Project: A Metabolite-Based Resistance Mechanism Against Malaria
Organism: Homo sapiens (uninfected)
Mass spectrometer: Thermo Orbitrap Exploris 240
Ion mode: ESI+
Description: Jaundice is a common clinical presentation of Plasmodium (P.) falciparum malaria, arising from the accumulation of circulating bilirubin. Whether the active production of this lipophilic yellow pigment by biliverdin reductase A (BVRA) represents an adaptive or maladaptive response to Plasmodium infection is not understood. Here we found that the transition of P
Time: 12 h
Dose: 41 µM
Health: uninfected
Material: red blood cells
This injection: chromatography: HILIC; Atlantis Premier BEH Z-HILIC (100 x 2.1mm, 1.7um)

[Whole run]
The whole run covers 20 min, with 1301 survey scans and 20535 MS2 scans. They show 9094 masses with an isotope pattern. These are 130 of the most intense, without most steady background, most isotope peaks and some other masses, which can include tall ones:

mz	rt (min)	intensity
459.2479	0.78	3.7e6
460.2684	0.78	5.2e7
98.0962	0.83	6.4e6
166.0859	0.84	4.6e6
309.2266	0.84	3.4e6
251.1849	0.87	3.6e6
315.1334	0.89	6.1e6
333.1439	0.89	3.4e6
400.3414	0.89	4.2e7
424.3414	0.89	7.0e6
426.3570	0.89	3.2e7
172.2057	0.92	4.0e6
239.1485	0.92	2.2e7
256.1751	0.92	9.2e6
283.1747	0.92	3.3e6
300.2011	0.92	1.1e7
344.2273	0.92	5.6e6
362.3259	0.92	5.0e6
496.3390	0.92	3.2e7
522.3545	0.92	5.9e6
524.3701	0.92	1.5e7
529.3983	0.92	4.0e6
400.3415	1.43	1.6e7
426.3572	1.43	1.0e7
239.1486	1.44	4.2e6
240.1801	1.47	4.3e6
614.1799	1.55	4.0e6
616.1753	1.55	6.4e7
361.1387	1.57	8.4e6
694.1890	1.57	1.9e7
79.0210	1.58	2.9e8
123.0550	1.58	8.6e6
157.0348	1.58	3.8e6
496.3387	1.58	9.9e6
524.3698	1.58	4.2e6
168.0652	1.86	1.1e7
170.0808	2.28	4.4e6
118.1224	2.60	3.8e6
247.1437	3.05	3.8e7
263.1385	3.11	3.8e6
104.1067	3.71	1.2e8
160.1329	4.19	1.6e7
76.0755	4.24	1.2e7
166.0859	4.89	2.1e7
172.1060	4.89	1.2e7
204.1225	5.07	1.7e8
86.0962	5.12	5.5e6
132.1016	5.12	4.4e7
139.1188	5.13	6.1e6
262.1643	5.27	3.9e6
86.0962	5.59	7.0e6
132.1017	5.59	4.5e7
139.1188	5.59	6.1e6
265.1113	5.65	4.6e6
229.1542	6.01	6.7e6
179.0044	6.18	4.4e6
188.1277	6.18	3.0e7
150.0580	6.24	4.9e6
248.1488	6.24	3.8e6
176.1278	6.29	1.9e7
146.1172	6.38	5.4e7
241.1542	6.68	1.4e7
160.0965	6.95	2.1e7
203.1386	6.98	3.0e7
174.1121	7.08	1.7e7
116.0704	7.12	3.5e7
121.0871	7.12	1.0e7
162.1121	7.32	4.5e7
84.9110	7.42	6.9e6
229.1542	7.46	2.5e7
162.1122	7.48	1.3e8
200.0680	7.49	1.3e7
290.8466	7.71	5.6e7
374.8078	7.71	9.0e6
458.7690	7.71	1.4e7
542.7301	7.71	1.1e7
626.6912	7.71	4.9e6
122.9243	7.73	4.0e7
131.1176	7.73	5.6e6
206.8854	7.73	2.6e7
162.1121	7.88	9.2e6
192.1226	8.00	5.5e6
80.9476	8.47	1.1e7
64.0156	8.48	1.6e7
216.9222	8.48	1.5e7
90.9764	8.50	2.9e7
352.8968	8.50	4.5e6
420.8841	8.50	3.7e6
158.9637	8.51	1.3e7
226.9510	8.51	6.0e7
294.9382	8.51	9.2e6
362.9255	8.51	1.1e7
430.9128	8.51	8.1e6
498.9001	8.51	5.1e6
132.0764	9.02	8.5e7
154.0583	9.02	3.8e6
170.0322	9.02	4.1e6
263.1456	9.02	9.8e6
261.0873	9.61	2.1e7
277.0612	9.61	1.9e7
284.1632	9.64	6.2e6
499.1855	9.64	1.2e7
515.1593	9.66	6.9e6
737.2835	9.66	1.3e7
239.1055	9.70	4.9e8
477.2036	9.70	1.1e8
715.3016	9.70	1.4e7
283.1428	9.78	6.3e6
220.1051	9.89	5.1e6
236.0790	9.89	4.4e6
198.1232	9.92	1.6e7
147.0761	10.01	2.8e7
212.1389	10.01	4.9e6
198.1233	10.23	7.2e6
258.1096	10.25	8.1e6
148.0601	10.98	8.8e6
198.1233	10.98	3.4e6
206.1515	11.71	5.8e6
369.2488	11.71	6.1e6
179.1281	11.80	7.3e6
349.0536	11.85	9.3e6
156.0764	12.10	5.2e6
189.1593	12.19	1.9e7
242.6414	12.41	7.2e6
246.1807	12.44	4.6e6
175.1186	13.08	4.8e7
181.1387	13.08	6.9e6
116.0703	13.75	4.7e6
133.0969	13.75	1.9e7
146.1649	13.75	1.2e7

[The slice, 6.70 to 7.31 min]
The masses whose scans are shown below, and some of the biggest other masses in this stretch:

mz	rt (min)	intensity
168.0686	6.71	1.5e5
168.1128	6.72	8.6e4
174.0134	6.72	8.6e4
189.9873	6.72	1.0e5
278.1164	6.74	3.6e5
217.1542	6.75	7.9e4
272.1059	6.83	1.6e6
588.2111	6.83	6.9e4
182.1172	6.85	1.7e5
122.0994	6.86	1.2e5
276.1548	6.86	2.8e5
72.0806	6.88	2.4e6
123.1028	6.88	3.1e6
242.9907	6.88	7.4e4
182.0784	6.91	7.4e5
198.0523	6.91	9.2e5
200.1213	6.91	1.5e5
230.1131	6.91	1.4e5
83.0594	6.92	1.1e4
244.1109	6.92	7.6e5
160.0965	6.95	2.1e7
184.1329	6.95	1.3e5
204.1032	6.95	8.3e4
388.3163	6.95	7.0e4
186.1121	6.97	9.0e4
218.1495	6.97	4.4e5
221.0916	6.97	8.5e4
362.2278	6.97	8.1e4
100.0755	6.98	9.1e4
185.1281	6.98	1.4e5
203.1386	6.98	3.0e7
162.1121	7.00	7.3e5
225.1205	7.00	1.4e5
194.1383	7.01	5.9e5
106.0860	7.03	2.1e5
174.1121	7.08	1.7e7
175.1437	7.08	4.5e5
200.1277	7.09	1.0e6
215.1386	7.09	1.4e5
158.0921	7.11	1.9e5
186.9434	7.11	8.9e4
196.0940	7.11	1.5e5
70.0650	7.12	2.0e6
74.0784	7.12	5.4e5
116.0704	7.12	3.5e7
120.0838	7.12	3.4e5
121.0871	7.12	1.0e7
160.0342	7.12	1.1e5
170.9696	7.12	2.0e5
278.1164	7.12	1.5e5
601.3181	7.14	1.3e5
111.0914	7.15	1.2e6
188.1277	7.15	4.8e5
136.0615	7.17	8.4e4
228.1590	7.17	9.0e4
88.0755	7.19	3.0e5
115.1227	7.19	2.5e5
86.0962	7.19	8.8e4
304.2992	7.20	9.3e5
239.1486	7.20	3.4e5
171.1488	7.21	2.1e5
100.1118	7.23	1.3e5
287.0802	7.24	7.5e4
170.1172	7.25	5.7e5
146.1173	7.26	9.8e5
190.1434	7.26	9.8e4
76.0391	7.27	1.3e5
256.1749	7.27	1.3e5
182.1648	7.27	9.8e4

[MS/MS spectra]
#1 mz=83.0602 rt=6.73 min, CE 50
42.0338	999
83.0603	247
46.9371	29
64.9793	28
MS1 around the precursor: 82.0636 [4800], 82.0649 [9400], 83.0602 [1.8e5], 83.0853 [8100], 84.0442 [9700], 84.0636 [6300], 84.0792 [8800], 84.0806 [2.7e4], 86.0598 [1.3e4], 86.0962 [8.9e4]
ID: Ion formula C4H7N2+; adduct and structure open. (p = 1.00).
Peak formulas, by exact mass:
  42.0338 = C2H4N+ loss of C2H3N
  83.0603 = C4H7N2+ precursor

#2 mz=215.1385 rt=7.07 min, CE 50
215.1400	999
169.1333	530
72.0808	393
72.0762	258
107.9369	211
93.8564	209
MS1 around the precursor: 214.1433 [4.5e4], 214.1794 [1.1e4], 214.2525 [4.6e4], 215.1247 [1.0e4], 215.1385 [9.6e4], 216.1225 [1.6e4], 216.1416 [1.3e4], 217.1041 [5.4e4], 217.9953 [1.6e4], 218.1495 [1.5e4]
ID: Ion formula C10H19N2O3+; adduct and structure open. (p = 0.93). Class: Carboxylic acids and derivatives.
Peak formulas, by exact mass:
  72.0808 = C4H10N+ loss of C6H9NO3
  169.1333 = C9H17N2O+ loss of CH2O2
  215.1400 = C10H19N2O3+ precursor

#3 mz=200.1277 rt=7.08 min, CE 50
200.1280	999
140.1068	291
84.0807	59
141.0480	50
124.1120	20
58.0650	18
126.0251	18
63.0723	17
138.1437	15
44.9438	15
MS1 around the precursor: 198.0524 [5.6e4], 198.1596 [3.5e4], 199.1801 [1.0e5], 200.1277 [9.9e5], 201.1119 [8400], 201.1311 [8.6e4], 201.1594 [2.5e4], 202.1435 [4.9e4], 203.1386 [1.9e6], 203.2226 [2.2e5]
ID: Ion formula C10H18NO3+; adduct and structure open. (p = 0.99).
Peak formulas, by exact mass:
  58.0650 = C3H8N+ loss of C7H10O3
  84.0807 = C5H10N+ loss of C5H8O3
  124.1120 = C8H14N+ loss of C2H4O3
  140.1068 = C8H14NO+ loss of C2H4O2
  200.1280 = C10H18NO3+ precursor

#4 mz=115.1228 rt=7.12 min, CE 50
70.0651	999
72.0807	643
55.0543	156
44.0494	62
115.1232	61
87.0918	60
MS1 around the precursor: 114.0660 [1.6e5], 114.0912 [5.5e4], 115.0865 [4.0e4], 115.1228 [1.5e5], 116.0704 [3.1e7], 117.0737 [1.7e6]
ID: Ion C6H15N2+, likely [M+H]+ of C6H14N2; structure open. (p = 0.93). Class: Organonitrogen compounds.
Peak formulas, by exact mass:
  44.0494 = C2H6N+ loss of C4H9N
  55.0543 = C4H7+ loss of C2H8N2
  70.0651 = C4H8N+ loss of C2H7N
  72.0807 = C4H10N+ loss of C2H5N
  87.0918 = C4H11N2+ loss of C2H4
  115.1232 = C6H15N2+ precursor

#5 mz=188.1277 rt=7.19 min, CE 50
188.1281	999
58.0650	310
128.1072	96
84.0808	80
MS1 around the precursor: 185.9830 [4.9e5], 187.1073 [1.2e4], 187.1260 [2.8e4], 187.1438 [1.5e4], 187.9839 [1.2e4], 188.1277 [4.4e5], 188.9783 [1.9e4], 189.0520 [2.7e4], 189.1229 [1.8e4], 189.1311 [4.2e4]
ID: Ion formula C9H18NO3+; adduct and structure open. (p = 0.99).
Peak formulas, by exact mass:
  58.0650 = C3H8N+ loss of C6H10O3
  84.0808 = C5H10N+ loss of C4H8O3
  128.1072 = C7H14NO+ loss of C2H4O2
  188.1281 = C9H18NO3+ precursor
Chance of each structure for C9H18NO3 [M]+:
  CC(=O)OC1CC[N+](C)(C)CCO1 (in silico): 0.14
  other: 0.86

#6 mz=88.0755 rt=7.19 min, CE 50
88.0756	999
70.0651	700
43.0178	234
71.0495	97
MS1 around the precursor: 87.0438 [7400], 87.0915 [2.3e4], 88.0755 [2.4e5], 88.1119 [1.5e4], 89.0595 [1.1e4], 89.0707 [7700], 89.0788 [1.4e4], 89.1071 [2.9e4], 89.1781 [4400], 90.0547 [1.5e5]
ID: Ion C4H10NO+, likely [M+H]+ of C4H9NO; structure open. (p = 0.95).
Peak formulas, by exact mass:
  43.0178 = C2H3O+ loss of C2H7N
  70.0651 = C4H8N+ loss of H2O
  71.0495 = C4H7O+ loss of NH3
  88.0756 = C4H10NO+ precursor
Chance of each structure for C4H9NO [M+H]+:
  3-aminobutan-2-one, CC(=O)C(C)N: 0.12
  4-iminobutan-2-ol, CC(O)CC=N: 0.03
  other: 0.85

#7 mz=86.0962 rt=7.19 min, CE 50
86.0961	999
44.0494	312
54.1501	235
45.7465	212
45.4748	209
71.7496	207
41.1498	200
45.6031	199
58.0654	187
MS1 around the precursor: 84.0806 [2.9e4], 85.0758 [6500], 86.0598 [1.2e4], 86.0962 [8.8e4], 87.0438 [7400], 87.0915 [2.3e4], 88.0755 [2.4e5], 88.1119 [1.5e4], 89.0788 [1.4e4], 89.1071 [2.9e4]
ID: Ion formula C5H12N+; adduct and structure open. May be an in-source fragment.

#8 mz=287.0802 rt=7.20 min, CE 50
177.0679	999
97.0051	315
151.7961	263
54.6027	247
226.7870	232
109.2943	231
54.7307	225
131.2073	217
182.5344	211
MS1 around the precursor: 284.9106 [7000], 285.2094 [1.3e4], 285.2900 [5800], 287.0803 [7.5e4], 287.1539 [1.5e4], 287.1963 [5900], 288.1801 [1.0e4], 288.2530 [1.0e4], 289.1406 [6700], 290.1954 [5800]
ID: Ion C9H21O6P2+, likely [M+H]+ of C9H20O6P2; structure open. Much of the strong signal is not assigned to this ion.

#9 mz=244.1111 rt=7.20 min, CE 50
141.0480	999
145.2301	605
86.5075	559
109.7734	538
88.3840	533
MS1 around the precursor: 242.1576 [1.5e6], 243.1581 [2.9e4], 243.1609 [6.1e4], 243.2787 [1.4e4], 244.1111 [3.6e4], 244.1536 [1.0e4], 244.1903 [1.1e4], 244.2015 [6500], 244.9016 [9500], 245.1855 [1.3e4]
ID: Ion formula probably C10H18N3O2S+. A better scan would help confirm this. Much of the strong signal is not assigned to this ion. The spectrum may be mixed.

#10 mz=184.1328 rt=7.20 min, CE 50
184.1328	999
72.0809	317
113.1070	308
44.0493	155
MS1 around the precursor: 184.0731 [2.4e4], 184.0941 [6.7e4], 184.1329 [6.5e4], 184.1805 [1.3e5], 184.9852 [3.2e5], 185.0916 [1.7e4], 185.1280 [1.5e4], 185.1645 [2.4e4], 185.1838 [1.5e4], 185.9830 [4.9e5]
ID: Ion C10H18NO2+, likely [M+H]+ of C10H17NO2; structure open. (p = 0.71) The spectrum may be mixed.
Peak formulas, by exact mass:
  44.0493 = C2H6N+ loss of C8H12O2
  72.0809 = C4H10N+ loss of C6H8O2
  184.1328 = C10H18NO2+ precursor

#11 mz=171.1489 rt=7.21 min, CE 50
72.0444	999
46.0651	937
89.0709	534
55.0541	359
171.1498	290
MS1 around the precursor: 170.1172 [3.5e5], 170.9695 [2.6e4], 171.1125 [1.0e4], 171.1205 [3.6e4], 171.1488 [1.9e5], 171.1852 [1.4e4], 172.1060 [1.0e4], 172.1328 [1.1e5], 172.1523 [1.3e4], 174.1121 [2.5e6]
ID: Ion C9H19N2O+, likely [M+H]+ of C9H18N2O; structure open. (p = 0.99). Class: Organic carbonic acids and derivatives.
Peak formulas, by exact mass:
  46.0651 = C2H8N+ loss of C7H11NO
  55.0541 = C4H7+ loss of C5H12N2O
  72.0444 = C3H6NO+ loss of C6H13N
  89.0709 = C3H9N2O+ loss of C6H10
  171.1498 = C9H19N2O+ precursor
Chance of each structure for C9H18N2O [M+H]+:
  3-Cyclohexyl-1,1-dimethylurea, CN(C)C(=O)NC1CCCCC1: 0.31
  other: 0.69

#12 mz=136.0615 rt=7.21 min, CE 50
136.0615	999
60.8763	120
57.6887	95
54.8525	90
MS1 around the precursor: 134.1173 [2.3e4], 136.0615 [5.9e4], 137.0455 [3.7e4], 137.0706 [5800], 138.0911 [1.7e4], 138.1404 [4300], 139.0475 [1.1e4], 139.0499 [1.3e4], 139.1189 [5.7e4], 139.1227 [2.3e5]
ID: Ion formula C5H6N5+; adduct and structure open. A better scan would help confirm this.

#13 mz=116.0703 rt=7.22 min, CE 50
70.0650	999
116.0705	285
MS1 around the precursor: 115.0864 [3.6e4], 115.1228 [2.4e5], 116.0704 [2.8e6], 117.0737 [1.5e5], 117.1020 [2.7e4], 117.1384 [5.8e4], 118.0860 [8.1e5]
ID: Ion C5H10NO2+, likely [M+H]+ of C5H9NO2; structure open. (p = 0.78). Class: Carboxylic acids and derivatives. A better scan would help confirm this.
Peak formulas, by exact mass:
  70.0650 = C4H8N+ loss of CH2O2
  116.0705 = C5H10NO2+ precursor
Chance of each structure for C5H9NO2 [M+H]+:
  Proline, O=C(O)C1CCCN1: 0.33
  other: 0.67

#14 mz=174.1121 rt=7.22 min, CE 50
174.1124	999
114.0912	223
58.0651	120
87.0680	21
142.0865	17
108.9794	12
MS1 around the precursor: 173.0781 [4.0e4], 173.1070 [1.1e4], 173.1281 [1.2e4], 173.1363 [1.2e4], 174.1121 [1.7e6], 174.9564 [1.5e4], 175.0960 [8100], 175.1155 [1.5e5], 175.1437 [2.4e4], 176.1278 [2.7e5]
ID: Ion formula C8H16NO3+; adduct and structure open. (p = 1.00).
Peak formulas, by exact mass:
  58.0651 = C3H8N+ loss of C5H8O3
  114.0912 = C6H12NO+ loss of C2H4O2
  142.0865 = C7H12NO2+ loss of CH4O
  174.1124 = C8H16NO3+ precursor
Chance of each structure for C8H16NO3 [M]+:
  COC(=O)C1CC(O)C[N+]1(C)C (in silico): 0.12
  COC(=O)C1C(O)CC[N+]1(C)C (in silico): 0.07
  other: 0.81

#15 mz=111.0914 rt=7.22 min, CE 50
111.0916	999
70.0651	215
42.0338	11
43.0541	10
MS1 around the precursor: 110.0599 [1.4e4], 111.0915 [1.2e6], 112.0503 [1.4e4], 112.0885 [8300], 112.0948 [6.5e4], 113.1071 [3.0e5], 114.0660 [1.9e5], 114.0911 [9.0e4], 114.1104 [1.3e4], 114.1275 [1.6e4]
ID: Ion formula C6H11N2+; adduct and structure open. (p = 0.99).
Peak formulas, by exact mass:
  42.0338 = C2H4N+ loss of C4H7N
  43.0541 = C3H7+ loss of C3H4N2
  70.0651 = C4H8N+ loss of C2H3N
  111.0916 = C6H11N2+ precursor

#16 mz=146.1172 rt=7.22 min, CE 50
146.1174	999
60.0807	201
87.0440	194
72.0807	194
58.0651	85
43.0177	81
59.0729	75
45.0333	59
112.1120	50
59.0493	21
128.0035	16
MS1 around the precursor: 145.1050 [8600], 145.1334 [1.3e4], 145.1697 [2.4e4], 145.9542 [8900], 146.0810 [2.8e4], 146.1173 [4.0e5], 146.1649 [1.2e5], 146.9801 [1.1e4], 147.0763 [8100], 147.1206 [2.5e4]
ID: Ion formula C7H16NO2+; adduct and structure open. (p = 1.00).
Peak formulas, by exact mass:
  43.0177 = C2H3O+ loss of C5H13NO
  45.0333 = C2H5O+ loss of C5H11NO
  58.0651 = C3H8N+ loss of C4H8O2
  59.0493 = C3H7O+ loss of C4H9NO
  60.0807 = C3H10N+ loss of C4H6O2
  72.0807 = C4H10N+ loss of C3H6O2
  87.0440 = C4H7O2+ loss of C3H9N
  146.1174 = C7H16NO2+ precursor
Chance of each structure for C7H16NO2 [M]+:
  1-carboxypropan-2-yl(trimethyl)azanium, CC(CC(=O)O)[N+](C)(C)C: 0.26
  2-carboxypropyl(trimethyl)azanium, CC(C[N+](C)(C)C)C(=O)O: 0.05
  Deoxycarnitine, C[N+](C)(C)CCCC(=O)O: 0.05
  (2-hydroxy-3-oxobutyl)-trimethylazanium, CC(=O)C(O)C[N+](C)(C)C: 0.04
  1-acetyloxyethyl(trimethyl)azanium, CC(=O)OC(C)[N+](C)(C)C: 0.04
  other: 0.56

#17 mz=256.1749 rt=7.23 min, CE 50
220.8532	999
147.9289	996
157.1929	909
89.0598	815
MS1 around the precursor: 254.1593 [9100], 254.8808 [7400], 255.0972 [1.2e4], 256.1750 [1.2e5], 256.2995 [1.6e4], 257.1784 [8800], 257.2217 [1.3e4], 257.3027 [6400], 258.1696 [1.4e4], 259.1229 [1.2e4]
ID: Ion formula C10H26NO6+; adduct and structure open. Another ion of the same compound would help confirm this. Much of the strong signal is not assigned to this ion.

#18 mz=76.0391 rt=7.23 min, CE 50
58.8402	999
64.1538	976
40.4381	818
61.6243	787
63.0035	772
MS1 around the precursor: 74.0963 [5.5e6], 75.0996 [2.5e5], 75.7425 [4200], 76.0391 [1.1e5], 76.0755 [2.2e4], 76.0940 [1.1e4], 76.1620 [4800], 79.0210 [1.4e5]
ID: Ion formula probably C2H6NO2+. A better scan would help confirm this. Much of the strong signal is not assigned to this ion.

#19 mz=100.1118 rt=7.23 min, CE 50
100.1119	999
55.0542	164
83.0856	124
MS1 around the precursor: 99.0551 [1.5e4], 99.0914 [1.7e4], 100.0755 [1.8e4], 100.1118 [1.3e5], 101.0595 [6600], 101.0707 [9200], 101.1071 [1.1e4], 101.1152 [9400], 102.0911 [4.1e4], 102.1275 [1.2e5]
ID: Ion formula C6H14N+; adduct and structure open. (p = 1.00).
Peak formulas, by exact mass:
  55.0542 = C4H7+ loss of C2H7N
  83.0856 = C6H11+ loss of NH3
  100.1119 = C6H14N+ precursor

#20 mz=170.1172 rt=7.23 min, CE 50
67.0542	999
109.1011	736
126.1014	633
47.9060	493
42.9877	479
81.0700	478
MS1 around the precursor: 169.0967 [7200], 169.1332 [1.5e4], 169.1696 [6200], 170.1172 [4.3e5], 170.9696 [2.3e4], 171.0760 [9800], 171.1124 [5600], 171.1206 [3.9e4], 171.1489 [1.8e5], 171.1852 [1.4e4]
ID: Ion formula C9H16NO2+; adduct and structure open. (p = 0.99).
Peak formulas, by exact mass:
  67.0542 = C5H7+ loss of C4H9NO2
  81.0700 = C6H9+ loss of C3H7NO2
  109.1011 = C8H13+ loss of CH3NO2

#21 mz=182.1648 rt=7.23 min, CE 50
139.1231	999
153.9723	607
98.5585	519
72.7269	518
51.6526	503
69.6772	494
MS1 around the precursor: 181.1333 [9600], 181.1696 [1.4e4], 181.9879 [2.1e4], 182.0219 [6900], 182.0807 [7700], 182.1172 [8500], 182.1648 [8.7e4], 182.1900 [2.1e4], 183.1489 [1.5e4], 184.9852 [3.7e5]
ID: Ion formula C10H20N3+; adduct and structure open. A better scan would help confirm this. Much of the strong signal is not assigned to this ion.

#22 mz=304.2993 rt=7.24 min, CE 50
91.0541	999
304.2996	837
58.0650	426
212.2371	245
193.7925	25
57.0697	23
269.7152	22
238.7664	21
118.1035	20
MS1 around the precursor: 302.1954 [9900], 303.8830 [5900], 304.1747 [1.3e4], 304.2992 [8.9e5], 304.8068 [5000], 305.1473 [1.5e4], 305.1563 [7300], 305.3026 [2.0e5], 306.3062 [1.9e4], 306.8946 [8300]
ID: Ion formula C21H38N+; adduct and structure open. (p = 1.00). Class: Benzene and substituted derivatives.
Peak formulas, by exact mass:
  58.0650 = C3H8N+
  91.0541 = C7H7+
  212.2371 = C14H30N+ loss of C7H8
  304.2996 = C21H38N+ precursor

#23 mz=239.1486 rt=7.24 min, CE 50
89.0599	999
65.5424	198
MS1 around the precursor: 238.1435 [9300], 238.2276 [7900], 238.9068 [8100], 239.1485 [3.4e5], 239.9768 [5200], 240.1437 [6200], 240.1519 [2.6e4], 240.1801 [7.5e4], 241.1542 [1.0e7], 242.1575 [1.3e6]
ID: Ion formula C10H23O6+; adduct and structure open. A better scan would help confirm this. (p = 0.96).
Peak formulas, by exact mass:
  89.0599 = C4H9O2+ loss of C6H14O4
Chance of each structure for C10H22O6 [M+H]+:
  pentaethylene glycol, OCCOCCOCCOCCOCCO: 0.33
  other: 0.67

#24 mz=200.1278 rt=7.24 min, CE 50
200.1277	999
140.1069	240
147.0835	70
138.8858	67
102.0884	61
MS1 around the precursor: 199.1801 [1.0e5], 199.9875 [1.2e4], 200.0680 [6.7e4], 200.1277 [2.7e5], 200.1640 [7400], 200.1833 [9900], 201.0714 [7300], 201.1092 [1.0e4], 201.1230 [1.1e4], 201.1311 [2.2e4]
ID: Ion formula C10H18NO3+; adduct and structure open. (p = 0.95).
Peak formulas, by exact mass:
  140.1069 = C8H14NO+ loss of C2H4O2
  200.1277 = C10H18NO3+ precursor

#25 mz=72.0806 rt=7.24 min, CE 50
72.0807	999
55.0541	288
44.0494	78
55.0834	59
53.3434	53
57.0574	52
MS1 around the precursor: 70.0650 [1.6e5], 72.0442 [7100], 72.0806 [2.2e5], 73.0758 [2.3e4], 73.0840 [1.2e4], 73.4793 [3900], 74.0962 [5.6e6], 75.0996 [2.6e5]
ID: Ion C4H10N+, likely [M+H]+ of C4H9N; structure open. (p = 0.90).
Peak formulas, by exact mass:
  44.0494 = C2H6N+ loss of C2H4
  55.0541 = C4H7+ loss of NH3
  72.0807 = C4H10N+ precursor
Chance of each structure:
  Pyrrolidine, C1CCNC1 as [M+H]+: 0.21
  1-amino-2-methylpropan-2-ol, CC(C)(O)CN as [M+H-H2O]+: 0.05
  other: 0.74

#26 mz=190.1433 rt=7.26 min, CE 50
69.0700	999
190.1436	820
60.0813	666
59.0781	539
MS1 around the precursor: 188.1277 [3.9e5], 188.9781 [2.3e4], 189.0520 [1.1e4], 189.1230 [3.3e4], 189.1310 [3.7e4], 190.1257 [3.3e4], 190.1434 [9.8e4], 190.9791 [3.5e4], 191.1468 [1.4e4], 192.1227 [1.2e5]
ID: Ion formula C9H20NO3+; adduct and structure open. (p = 0.95).
Peak formulas, by exact mass:
  60.0813 = C3H10N+ loss of C6H10O3
  69.0700 = C5H9+ loss of C4H11NO3
  190.1436 = C9H20NO3+ precursor

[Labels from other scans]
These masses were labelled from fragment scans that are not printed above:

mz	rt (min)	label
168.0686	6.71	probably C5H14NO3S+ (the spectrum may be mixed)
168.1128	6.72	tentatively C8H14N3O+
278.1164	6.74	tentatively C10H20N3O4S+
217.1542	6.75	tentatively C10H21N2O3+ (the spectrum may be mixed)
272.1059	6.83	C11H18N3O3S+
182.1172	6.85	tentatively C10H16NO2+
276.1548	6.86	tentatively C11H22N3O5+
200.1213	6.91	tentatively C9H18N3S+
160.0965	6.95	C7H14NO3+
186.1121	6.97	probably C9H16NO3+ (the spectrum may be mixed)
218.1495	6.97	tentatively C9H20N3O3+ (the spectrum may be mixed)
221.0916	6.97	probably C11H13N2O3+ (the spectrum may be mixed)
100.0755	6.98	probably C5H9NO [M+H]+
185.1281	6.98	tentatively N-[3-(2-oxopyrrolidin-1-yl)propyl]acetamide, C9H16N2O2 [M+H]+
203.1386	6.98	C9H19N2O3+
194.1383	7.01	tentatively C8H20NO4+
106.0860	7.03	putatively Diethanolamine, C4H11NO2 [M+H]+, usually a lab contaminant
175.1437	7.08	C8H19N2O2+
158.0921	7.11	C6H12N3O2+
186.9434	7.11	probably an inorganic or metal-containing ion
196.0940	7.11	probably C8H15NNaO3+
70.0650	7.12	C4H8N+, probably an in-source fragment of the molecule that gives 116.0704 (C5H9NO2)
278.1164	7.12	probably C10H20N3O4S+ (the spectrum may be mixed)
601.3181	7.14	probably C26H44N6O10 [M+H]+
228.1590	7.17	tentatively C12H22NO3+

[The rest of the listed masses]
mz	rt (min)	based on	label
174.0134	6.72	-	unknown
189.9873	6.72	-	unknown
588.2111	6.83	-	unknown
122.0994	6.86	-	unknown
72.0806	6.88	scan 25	probably C4H9N [M+H]+
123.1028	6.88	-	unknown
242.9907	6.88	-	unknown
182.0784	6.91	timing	probably [M+Na]+ of the molecule that gives 160.0965 (C7H13NO3)
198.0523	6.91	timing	probably [M+K]+ of the molecule that gives 160.0965 (C7H13NO3)
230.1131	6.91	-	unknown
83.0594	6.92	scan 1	C4H7N2+
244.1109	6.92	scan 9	tentatively C10H18N3O2S+ (the spectrum may be mixed)
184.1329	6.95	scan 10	probably C10H17NO2 [M+H]+ (the spectrum may be mixed)
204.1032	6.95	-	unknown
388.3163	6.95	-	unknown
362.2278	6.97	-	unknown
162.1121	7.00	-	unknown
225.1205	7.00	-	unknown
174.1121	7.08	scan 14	C8H16NO3+
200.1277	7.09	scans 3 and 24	C10H18NO3+
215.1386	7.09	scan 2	C10H19N2O3+
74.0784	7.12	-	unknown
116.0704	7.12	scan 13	probably C5H9NO2 [M+H]+
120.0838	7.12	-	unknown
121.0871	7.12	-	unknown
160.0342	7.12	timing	probably [M+2Na-H]+ of the molecule that gives 116.0704 (C5H9NO2)
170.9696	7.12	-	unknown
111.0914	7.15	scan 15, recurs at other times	C6H11N2+ (perhaps background, or a peak's tail)
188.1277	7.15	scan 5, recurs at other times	C9H18NO3+ (perhaps background, or a peak's tail)
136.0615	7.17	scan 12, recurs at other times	probably C5H6N5+ (perhaps background, or a peak's tail)
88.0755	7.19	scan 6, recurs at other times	probably C4H9NO [M+H]+ (perhaps background, or a peak's tail)
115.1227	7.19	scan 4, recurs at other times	probably C6H14N2 [M+H]+ (perhaps background, or a peak's tail)
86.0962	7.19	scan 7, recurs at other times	probably C5H12N+ (perhaps background, or a peak's tail)
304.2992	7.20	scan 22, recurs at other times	C21H38N+ (perhaps background, or a peak's tail)
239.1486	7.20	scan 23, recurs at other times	probably C10H23O6+ (perhaps background, or a peak's tail)
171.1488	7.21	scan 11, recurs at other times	probably C9H18N2O [M+H]+ (perhaps background, or a peak's tail)
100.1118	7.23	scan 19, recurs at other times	C6H14N+ (perhaps background, or a peak's tail)
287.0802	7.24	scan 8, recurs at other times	probably C9H20O6P2 [M+H]+ (the spectrum may be mixed) (perhaps background, or a peak's tail)
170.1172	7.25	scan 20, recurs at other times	C9H16NO2+ (perhaps background, or a peak's tail)
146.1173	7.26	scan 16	C7H16NO2+
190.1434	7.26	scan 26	C9H20NO3+
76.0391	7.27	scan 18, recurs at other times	tentatively C2H6NO2+ (the spectrum may be mixed) (perhaps background, or a peak's tail)
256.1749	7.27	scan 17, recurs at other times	probably C10H26NO6+ (the spectrum may be mixed) (perhaps background, or a peak's tail)
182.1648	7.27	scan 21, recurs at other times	probably C10H20N3+ (the spectrum may be mixed) (perhaps background, or a peak's tail)

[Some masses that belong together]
- At 6.95 min, 3 masses probably come from one molecule, C7H13NO3: 160.0965 [M+H]+, 182.0784 [M+Na]+ and 198.0523 [M+K]+.
- At 7.12 min, 3 masses probably come from one molecule, C5H9NO2: 116.0704 [M+H]+, 160.0342 [M+2Na-H]+ and 70.0650 fragment.